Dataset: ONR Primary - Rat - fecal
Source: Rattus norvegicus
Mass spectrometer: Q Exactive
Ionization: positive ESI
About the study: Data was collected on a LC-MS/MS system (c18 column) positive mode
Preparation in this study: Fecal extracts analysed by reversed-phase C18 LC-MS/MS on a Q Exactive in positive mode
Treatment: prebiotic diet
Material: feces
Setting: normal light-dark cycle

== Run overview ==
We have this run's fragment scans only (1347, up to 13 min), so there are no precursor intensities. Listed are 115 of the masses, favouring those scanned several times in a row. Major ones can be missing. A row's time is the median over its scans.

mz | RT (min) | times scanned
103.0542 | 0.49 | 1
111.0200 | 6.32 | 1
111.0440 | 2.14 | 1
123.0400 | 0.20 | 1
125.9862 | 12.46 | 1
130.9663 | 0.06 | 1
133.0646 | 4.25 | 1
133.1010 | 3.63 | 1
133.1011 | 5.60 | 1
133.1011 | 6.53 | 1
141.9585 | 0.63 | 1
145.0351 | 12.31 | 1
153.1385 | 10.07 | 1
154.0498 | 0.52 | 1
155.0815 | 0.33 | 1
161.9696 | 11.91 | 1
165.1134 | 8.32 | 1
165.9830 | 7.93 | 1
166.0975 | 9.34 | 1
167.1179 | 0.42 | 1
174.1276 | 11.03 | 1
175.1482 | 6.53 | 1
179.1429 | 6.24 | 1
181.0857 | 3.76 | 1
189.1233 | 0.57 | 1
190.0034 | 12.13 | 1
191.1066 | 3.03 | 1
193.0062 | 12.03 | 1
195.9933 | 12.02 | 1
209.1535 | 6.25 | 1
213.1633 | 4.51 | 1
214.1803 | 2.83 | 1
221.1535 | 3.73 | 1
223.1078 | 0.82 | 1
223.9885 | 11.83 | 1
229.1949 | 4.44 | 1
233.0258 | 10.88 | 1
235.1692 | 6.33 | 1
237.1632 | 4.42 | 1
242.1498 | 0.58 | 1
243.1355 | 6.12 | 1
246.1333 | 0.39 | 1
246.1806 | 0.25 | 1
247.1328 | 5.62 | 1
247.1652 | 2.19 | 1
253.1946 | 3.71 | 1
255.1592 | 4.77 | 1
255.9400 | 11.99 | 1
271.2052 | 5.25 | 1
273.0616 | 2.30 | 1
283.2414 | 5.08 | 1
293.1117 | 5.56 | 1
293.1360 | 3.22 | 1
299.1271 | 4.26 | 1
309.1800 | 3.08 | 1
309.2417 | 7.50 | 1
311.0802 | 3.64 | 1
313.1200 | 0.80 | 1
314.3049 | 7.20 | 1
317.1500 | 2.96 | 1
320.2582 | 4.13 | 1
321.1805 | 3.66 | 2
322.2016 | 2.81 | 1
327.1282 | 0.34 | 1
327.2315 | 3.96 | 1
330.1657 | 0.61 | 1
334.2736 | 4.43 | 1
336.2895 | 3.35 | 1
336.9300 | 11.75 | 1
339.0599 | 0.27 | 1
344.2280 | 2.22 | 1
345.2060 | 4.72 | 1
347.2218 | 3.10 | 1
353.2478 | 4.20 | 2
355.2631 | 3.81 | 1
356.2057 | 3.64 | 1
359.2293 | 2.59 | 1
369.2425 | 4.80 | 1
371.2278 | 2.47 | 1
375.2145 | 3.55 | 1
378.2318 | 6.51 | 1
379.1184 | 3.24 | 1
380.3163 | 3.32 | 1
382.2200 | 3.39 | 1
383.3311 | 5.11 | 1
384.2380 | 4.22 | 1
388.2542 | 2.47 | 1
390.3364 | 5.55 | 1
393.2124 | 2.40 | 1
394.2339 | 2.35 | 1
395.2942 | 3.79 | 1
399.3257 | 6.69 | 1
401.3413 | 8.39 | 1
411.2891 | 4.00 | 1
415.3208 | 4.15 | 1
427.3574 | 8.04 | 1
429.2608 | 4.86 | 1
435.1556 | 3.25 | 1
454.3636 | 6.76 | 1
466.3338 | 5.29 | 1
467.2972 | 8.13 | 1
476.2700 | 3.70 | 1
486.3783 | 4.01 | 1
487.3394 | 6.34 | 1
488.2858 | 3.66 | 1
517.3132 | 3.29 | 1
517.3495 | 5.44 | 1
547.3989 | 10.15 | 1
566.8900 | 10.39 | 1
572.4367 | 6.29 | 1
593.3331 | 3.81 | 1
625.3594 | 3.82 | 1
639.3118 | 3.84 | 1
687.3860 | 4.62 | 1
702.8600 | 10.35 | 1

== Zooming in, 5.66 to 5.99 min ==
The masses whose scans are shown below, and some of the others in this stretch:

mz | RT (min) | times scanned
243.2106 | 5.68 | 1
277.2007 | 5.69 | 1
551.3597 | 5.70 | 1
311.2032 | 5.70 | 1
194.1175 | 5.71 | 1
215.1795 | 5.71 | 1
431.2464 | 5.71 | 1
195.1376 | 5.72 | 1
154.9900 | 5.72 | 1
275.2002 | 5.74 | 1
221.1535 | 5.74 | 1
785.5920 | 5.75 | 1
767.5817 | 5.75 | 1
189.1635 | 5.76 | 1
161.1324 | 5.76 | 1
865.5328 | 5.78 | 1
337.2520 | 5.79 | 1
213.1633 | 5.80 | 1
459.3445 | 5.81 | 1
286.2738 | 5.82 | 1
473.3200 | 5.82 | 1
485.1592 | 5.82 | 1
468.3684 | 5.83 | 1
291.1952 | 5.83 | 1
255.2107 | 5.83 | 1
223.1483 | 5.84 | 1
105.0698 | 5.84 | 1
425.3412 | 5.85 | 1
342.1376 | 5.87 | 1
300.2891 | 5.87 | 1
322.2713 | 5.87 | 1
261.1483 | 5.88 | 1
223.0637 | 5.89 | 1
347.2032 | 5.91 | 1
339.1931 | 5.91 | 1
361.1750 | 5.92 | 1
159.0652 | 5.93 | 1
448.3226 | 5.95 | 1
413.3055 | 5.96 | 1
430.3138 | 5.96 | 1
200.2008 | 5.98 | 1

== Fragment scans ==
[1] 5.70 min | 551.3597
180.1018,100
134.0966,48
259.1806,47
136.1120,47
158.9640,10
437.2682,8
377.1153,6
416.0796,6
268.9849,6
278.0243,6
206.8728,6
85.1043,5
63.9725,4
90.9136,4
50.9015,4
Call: Small ions: 136.1120 C9H14N+, 134.0966 C9H12N+. Formula: undetermined. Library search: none.

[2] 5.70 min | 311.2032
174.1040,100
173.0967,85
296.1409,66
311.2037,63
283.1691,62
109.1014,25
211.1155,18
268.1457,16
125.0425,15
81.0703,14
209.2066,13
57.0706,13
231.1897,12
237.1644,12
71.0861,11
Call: Best ion formula, uncertain: C21H27O2+. Confidence 0.63.
Annotated peaks: m/z 57.0706 C4H9+; m/z 71.0861 C5H11+; m/z 81.0703 C6H9+; m/z 109.1014 C8H13+; m/z 173.0967 C12H13O+ loss of C9H14O; m/z 174.1040 C12H14O+•; m/z 237.1644 C18H21+ loss of C3H6O2; m/z 268.1457 C18H20O2+•; m/z 283.1691 C19H23O2+ loss of C2H4; m/z 311.2037 precursor

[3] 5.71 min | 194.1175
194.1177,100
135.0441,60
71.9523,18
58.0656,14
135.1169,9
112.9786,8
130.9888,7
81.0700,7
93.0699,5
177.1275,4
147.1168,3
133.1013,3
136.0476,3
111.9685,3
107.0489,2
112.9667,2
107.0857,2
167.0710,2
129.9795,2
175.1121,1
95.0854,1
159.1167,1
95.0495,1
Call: Ion C11H16NO2+, likely [M]+ of C11H16NO2; structure open. Confidence 0.78.
Annotated peaks: m/z 58.0656 C3H8N+ loss of C8H8O2; m/z 81.0700 C6H9+ loss of C5H7NO2; m/z 93.0699 C7H9+ loss of C4H7NO2; m/z 133.1013 C10H13+ loss of CH3NO2; m/z 135.0441 C8H7O2+ loss of C3H9N; m/z 135.1169 C10H15+ loss of CHNO2; m/z 194.1177 precursor
Structure candidates for C11H16NO2 [M]+, most likely first: (4-carboxyphenyl)methyl-trimethylazanium, C[N+](C)(C)Cc1ccc(C(=O)O)cc1 (48%); (3-carboxyphenyl)methyl-trimethylazanium, C[N+](C)(C)Cc1cccc(C(=O)O)c1 (3%); something else (49%)

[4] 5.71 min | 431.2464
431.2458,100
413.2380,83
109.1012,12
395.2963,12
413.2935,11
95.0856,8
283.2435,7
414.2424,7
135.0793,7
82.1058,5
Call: Small ions: 109.1012 C8H13+, 95.0856 C7H11+. Formula: undetermined. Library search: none.

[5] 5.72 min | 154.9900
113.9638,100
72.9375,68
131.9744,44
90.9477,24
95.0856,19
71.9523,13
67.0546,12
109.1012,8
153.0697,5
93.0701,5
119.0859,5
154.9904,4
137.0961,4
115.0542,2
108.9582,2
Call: Reads as inorganic or metal-containing ion. Confidence 0.80.

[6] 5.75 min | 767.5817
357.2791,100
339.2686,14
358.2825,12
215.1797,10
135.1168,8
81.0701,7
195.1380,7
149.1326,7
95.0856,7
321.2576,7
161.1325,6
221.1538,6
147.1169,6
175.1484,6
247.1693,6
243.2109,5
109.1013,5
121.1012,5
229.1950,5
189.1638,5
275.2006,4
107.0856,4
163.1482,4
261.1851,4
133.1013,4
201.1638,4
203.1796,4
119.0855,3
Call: Tentatively CC(CCC(=O)OC1CCC2(C)C(CCC3C2CC(O)C2(C)C(C(C)CCC(=O)O)CCC32)C1)C1CCC2C3CCC4CC(O)CCC4(C)C3CC(O)C12C or a related isomer (C48H78O7, [M+H]+). Confidence 0.51. Likely class: Steroids and steroid derivatives.
Annotated peaks: m/z 81.0701 C6H9+; m/z 95.0856 C7H11+; m/z 107.0856 C8H11+; m/z 109.1013 C8H13+; m/z 121.1012 C9H13+; m/z 135.1168 C10H15+; m/z 147.1169 C11H15+; m/z 149.1326 C11H17+; m/z 161.1325 C12H17+; m/z 163.1482 C12H19+; m/z 175.1484 C13H19+; m/z 189.1638 C14H21+; m/z 195.1380 C12H19O2+; m/z 215.1797 C16H23+; m/z 221.1538 C14H21O2+; m/z 229.1950 C17H25+; m/z 243.2109 C18H27+; m/z 247.1693 C16H23O2+; m/z 275.2006 C18H27O2+; m/z 321.2576 C24H33+; m/z 339.2686 C24H35O+; m/z 357.2791 C24H37O2+

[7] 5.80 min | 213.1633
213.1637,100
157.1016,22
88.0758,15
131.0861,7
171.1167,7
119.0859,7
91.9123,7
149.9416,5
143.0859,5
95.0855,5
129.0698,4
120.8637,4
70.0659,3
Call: Precursor loses C3H6 to 171.1167, C4H8 to 157.1016. Small ions: 171.1167 C13H15+, 157.1016 C12H13+, 143.0859 C11H11+, 131.0861 C10H11+, 129.0698 C10H9+, 119.0859 C9H11+, 95.0855 C7H11+. Formula: undetermined. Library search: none.

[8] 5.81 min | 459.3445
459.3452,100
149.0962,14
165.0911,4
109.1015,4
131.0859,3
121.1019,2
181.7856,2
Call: Best ion formula, uncertain: C29H47O4+. This scan alone may not settle the call. Confidence 0.70.
Annotated peaks: m/z 109.1015 C8H13+; m/z 121.1019 C9H13+; m/z 131.0859 C10H11+; m/z 149.0962 C10H13O+; m/z 165.0911 C10H13O2+; m/z 459.3452 precursor
Structure candidates for C29H46O4 [M+H]+, most likely first: CC(C)CCCC(C)C1CCC2C3C(=O)C=C4CC(O)(CC(=O)O)CCC4(C)C3CCC12C (10%); something else (90%)

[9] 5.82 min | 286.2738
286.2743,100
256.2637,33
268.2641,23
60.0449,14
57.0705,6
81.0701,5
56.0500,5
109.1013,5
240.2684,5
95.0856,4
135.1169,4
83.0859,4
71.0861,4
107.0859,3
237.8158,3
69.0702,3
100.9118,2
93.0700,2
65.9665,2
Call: The ion is C17H36NO2+. Confidence 1.00.
Annotated peaks: m/z 56.0500 C3H6N+; m/z 57.0705 C4H9+; m/z 60.0449 C2H6NO+; m/z 69.0702 C5H9+; m/z 71.0861 C5H11+; m/z 81.0701 C6H9+; m/z 83.0859 C6H11+; m/z 93.0700 C7H9+; m/z 95.0856 C7H11+; m/z 107.0859 C8H11+; m/z 109.1013 C8H13+; m/z 135.1169 C10H15+; m/z 240.2684 C16H34N+ loss of CH2O2; m/z 256.2637 C16H34NO+ loss of CH2O; m/z 268.2641 C17H34NO+ loss of H2O; m/z 286.2743 precursor

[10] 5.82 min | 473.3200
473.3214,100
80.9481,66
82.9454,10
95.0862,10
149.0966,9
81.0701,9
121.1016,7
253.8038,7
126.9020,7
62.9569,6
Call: Small ions: 149.0966 C10H13O+, 121.1016 C9H13+, 95.0862 C7H11+, 81.0701 C6H9+. Formula: undetermined. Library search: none.

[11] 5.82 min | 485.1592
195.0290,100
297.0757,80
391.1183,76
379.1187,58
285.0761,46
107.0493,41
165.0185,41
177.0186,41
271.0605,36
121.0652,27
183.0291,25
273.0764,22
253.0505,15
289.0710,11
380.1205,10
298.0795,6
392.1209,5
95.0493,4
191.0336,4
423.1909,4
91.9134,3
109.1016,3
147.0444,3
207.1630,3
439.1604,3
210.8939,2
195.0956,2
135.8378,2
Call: Ion C29H25O7+, likely [M+H]+ of C29H24O7; structure open. Confidence 1.00.
Annotated peaks: m/z 95.0493 C6H7O+; m/z 107.0493 C7H7O+; m/z 121.0652 C8H9O+; m/z 165.0185 C8H5O4+; m/z 177.0186 C9H5O4+; m/z 183.0291 C8H7O5+; m/z 195.0290 C9H7O5+; m/z 253.0505 C15H9O4+; m/z 271.0605 C15H11O5+; m/z 273.0764 C15H13O5+; m/z 285.0761 C16H13O5+; m/z 289.0710 C15H13O6+ loss of C14H12O; m/z 297.0757 C17H13O5+ loss of C12H12O2; m/z 379.1187 C22H19O6+ loss of C7H6O; m/z 391.1183 C23H19O6+ loss of C6H6O

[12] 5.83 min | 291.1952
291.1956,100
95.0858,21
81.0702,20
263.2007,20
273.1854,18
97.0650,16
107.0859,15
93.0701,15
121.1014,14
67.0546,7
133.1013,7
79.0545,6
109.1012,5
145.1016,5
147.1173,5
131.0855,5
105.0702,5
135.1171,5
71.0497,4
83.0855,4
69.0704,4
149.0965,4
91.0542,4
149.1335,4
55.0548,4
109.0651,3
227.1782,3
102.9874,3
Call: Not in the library, but it fragments like FA 18:4 offset by +13.9793 = +O -H2. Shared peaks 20, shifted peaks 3. So [M+H]+ of C18H26O3. The formula is firmer than the structure.
Annotated peaks: m/z 55.0548 C4H7+; m/z 67.0546 C5H7+; m/z 69.0704 C5H9+; m/z 71.0497 C4H7O+; m/z 79.0545 C6H7+; m/z 81.0702 C6H9+; m/z 83.0855 C6H11+; m/z 91.0542 C7H7+; m/z 93.0701 C7H9+ loss of C11H18O3; m/z 95.0858 C7H11+ loss of C11H16O3; m/z 97.0650 C6H9O+ loss of C12H18O2; m/z 105.0702 C8H9+ loss of C10H18O3; m/z 107.0859 C8H11+ loss of C10H16O3; m/z 109.0651 C7H9O+ loss of C11H18O2; m/z 109.1012 C8H13+ loss of C10H14O3; m/z 121.1014 C9H13+ loss of C9H14O3; m/z 131.0855 C10H11+ loss of C8H16O3; m/z 133.1013 C10H13+ loss of C8H14O3; m/z 135.1171 C10H15+ loss of C8H12O3; m/z 145.1016 C11H13+ loss of C7H14O3; m/z 147.1173 C11H15+ loss of C7H12O3; m/z 149.0965 C10H13O+ loss of C8H14O2; m/z 149.1335 C11H17+ loss of C7H10O3; m/z 273.1854 C18H25O2+ loss of H2O; m/z 291.1956 precursor

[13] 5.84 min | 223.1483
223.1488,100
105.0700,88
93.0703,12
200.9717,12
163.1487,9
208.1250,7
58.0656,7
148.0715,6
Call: Best ion formula, uncertain: C17H19+. Confidence 0.71.
Annotated peaks: m/z 93.0703 C7H9+ loss of C10H10; m/z 105.0700 C8H9+ loss of C9H10; m/z 223.1488 precursor

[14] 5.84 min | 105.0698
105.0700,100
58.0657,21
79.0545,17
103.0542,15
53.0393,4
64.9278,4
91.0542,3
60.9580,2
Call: The ion is C8H9+. This scan alone may not settle the call.

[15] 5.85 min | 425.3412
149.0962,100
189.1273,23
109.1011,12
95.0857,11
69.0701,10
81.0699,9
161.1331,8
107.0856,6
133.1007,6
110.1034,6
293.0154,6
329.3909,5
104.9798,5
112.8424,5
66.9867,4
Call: The ion is C29H45O2+. Confidence 1.00.
Annotated peaks: m/z 69.0701 C5H9+; m/z 81.0699 C6H9+; m/z 95.0857 C7H11+; m/z 107.0856 C8H11+; m/z 109.1011 C8H13+; m/z 133.1007 C10H13+; m/z 149.0962 C10H13O+; m/z 161.1331 C12H17+; m/z 189.1273 C13H17O+

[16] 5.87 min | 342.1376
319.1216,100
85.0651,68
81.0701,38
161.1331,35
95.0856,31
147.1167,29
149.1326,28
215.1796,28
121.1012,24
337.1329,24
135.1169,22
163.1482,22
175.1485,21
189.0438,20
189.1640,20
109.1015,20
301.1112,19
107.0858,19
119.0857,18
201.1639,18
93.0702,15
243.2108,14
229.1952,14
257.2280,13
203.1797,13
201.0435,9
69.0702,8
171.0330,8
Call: Small ions: 163.1482 C12H19+, 161.1331 C12H17+, 149.1326 C11H17+, 147.1167 C11H15+, 135.1169 C10H15+, 121.1012 C9H13+, 119.0857 C9H11+, 109.1015 C8H13+, 107.0858 C8H11+, 95.0856 C7H11+, 93.0702 C7H9+, 85.0651 C5H9O+, 81.0701 C6H9+, 69.0702 C5H9+. Formula: undetermined. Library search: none.

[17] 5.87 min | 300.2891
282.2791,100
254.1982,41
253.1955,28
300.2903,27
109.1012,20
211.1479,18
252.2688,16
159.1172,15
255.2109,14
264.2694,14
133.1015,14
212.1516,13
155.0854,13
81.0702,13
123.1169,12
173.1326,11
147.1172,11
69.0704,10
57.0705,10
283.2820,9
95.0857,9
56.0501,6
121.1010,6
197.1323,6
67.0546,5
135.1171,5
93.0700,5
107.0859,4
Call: The ion is C18H38NO2+. Confidence 0.99.
Annotated peaks: m/z 56.0501 C3H6N+; m/z 57.0705 C4H9+; m/z 67.0546 C5H7+; m/z 69.0704 C5H9+; m/z 81.0702 C6H9+; m/z 93.0700 C7H9+; m/z 95.0857 C7H11+; m/z 107.0859 C8H11+; m/z 109.1012 C8H13+; m/z 121.1010 C9H13+; m/z 123.1169 C9H15+; m/z 133.1015 C10H13+; m/z 135.1171 C10H15+; m/z 147.1172 C11H15+; m/z 252.2688 C17H34N+ loss of CH4O2; m/z 264.2694 C18H34N+ loss of 2 H2O; m/z 282.2791 C18H36NO+ loss of H2O; m/z 300.2903 precursor

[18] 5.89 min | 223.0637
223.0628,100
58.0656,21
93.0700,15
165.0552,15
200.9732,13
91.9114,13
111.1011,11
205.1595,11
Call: Reads as inorganic or metal-containing ion. This scan alone may not settle the call. Confidence 0.78.

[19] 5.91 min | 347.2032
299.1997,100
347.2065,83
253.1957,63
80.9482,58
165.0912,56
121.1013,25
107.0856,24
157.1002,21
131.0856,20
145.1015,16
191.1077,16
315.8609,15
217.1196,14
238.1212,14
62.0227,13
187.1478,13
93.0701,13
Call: Precursor loses CH4S to 299.1997. Small ions: 145.1015 C11H13+, 131.0856 C10H11+, 121.1013 C9H13+, 107.0856 C8H11+, 93.0701 C7H9+. Formula: undetermined. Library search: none.

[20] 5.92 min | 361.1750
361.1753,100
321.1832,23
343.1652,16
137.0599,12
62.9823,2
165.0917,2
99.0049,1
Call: Precursor loses H2O to 343.1652. Small ions: 165.0917 C10H13O2+. Formula candidates: C15H31NaO6P+, score 0.17. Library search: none.

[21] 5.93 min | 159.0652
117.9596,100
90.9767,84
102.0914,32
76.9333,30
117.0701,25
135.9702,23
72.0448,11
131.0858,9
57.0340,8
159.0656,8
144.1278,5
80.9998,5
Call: Reads as inorganic or metal-containing ion. Confidence 0.80.

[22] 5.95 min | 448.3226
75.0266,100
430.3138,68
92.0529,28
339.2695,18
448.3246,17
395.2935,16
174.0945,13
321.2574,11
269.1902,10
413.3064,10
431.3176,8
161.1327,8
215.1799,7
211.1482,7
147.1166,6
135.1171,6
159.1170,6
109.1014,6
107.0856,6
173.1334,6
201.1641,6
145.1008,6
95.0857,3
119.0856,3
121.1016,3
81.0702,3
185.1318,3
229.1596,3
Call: Level 3: related to the [M+H-H2O]+ ion of Met-DCA, CSCCC(NC(=O)CCC(C)C1CCC2C3CCC4CC(O)CCC4(C)C3CC(O)C12C)C(=O)O, with -C2H2O2 (-58.0055 Da). (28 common, 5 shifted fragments) That gives C27H46NO2S+. The link is tentative.
Annotated peaks: m/z 75.0266 C3H7S+; m/z 81.0702 C6H9+; m/z 92.0529 C3H10NS+; m/z 95.0857 C7H11+; m/z 107.0856 C8H11+; m/z 109.1014 C8H13+; m/z 119.0856 C9H11+; m/z 121.1016 C9H13+; m/z 135.1171 C10H15+; m/z 145.1008 C11H13+; m/z 147.1166 C11H15+; m/z 159.1170 C12H15+; m/z 161.1327 C12H17+; m/z 173.1334 C13H17+; m/z 174.0945 C8H16NOS+; m/z 185.1318 C14H17+; m/z 211.1482 C16H19+; m/z 215.1799 C16H23+; m/z 229.1596 C16H21O+; m/z 321.2574 C24H33+; m/z 339.2695 C24H35O+; m/z 430.3138 C27H44NOS+ loss of H2O; m/z 448.3246 precursor

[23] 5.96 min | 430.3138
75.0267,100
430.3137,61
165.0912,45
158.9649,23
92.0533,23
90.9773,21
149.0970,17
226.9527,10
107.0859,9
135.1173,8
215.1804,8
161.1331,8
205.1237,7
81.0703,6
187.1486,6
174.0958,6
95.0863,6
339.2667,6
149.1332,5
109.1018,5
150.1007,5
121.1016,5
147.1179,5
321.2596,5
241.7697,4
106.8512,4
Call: [M+H-2H2O]+ of C27H47NO3S, probably CSCCNC(=O)CCC(C)C1CCC2C3CCC4CC(O)CCC4(C)C3CC(O)C12C. Confidence 0.71.
Annotated peaks: m/z 75.0267 C3H7S+; m/z 81.0703 C6H9+; m/z 92.0533 C3H10NS+; m/z 95.0863 C7H11+; m/z 107.0859 C8H11+; m/z 109.1018 C8H13+; m/z 121.1016 C9H13+; m/z 135.1173 C10H15+; m/z 147.1179 C11H15+; m/z 149.0970 C10H13O+; m/z 149.1332 C11H17+; m/z 161.1331 C12H17+; m/z 174.0958 C8H16NOS+ (piece *C(C)CCC(=O)NCCSC); m/z 187.1486 C14H19+; m/z 215.1804 C16H23+; m/z 430.3137 precursor
Structure candidates for C27H47NO3S [M+H-2H2O]+, most likely first: CSCCNC(=O)CCC(C)C1CCC2C3CCC4CC(O)CCC4(C)C3CC(O)C12C (71%); something else (29%)

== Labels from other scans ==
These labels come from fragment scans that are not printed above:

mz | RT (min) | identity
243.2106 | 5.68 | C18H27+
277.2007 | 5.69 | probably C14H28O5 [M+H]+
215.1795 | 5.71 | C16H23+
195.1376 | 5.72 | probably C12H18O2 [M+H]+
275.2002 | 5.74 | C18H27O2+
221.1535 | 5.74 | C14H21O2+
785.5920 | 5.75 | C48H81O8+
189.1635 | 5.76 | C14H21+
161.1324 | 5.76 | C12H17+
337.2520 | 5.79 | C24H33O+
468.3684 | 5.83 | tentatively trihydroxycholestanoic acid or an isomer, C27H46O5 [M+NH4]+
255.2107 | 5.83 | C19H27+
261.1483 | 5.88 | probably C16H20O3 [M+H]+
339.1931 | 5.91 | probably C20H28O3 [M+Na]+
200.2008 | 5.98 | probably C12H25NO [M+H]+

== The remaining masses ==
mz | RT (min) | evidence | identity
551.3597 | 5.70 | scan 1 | unlabelled
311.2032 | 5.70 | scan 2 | tentatively C21H27O2+
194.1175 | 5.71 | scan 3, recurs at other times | probably C11H16NO2 [M]+ (perhaps background, or a peak's tail)
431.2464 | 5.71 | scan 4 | unlabelled
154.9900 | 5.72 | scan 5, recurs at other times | probably an inorganic or metal-containing ion (perhaps background, or a peak's tail)
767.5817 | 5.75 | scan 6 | tentatively CC(CCC(=O)OC1CCC2(C)C(CCC3C2CC(O)C2(C)C(C(C)CCC(=O)O)CCC32)C1)C1CCC2C3CCC4CC(O)CCC4(C)C3CC(O)C12C or an isomer, C48H78O7 [M+H]+
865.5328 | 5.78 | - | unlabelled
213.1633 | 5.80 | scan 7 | unlabelled
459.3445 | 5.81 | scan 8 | tentatively C29H47O4+
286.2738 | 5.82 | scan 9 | C17H36NO2+
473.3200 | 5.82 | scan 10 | unlabelled
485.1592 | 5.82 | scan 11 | probably C29H24O7 [M+H]+
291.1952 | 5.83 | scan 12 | probably C18H26O3 [M+H]+
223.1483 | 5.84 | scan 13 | tentatively C17H19+
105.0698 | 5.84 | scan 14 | probably C8H9+
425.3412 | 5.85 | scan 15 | C29H45O2+
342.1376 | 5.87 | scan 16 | unlabelled
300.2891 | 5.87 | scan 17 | C18H38NO2+
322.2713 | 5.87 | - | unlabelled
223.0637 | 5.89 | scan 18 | probably an inorganic or metal-containing ion
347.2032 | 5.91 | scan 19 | unlabelled
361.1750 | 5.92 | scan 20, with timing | probably [M+2Na-H]+ of the molecule that gives 339.1931 (C20H28O3)
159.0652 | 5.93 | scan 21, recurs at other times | probably an inorganic or metal-containing ion (perhaps background, or a peak's tail)
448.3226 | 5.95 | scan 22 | C27H46NO2S+
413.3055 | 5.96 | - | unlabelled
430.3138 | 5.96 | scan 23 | likely CSCCNC(=O)CCC(C)C1CCC2C3CCC4CC(O)CCC4(C)C3CC(O)C12C, C27H47NO3S [M+H-2H2O]+

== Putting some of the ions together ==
- At 5.91 min, 2 masses probably come from one molecule, C20H28O3: 339.1931 [M+Na]+ and 361.1750 [M+2Na-H]+.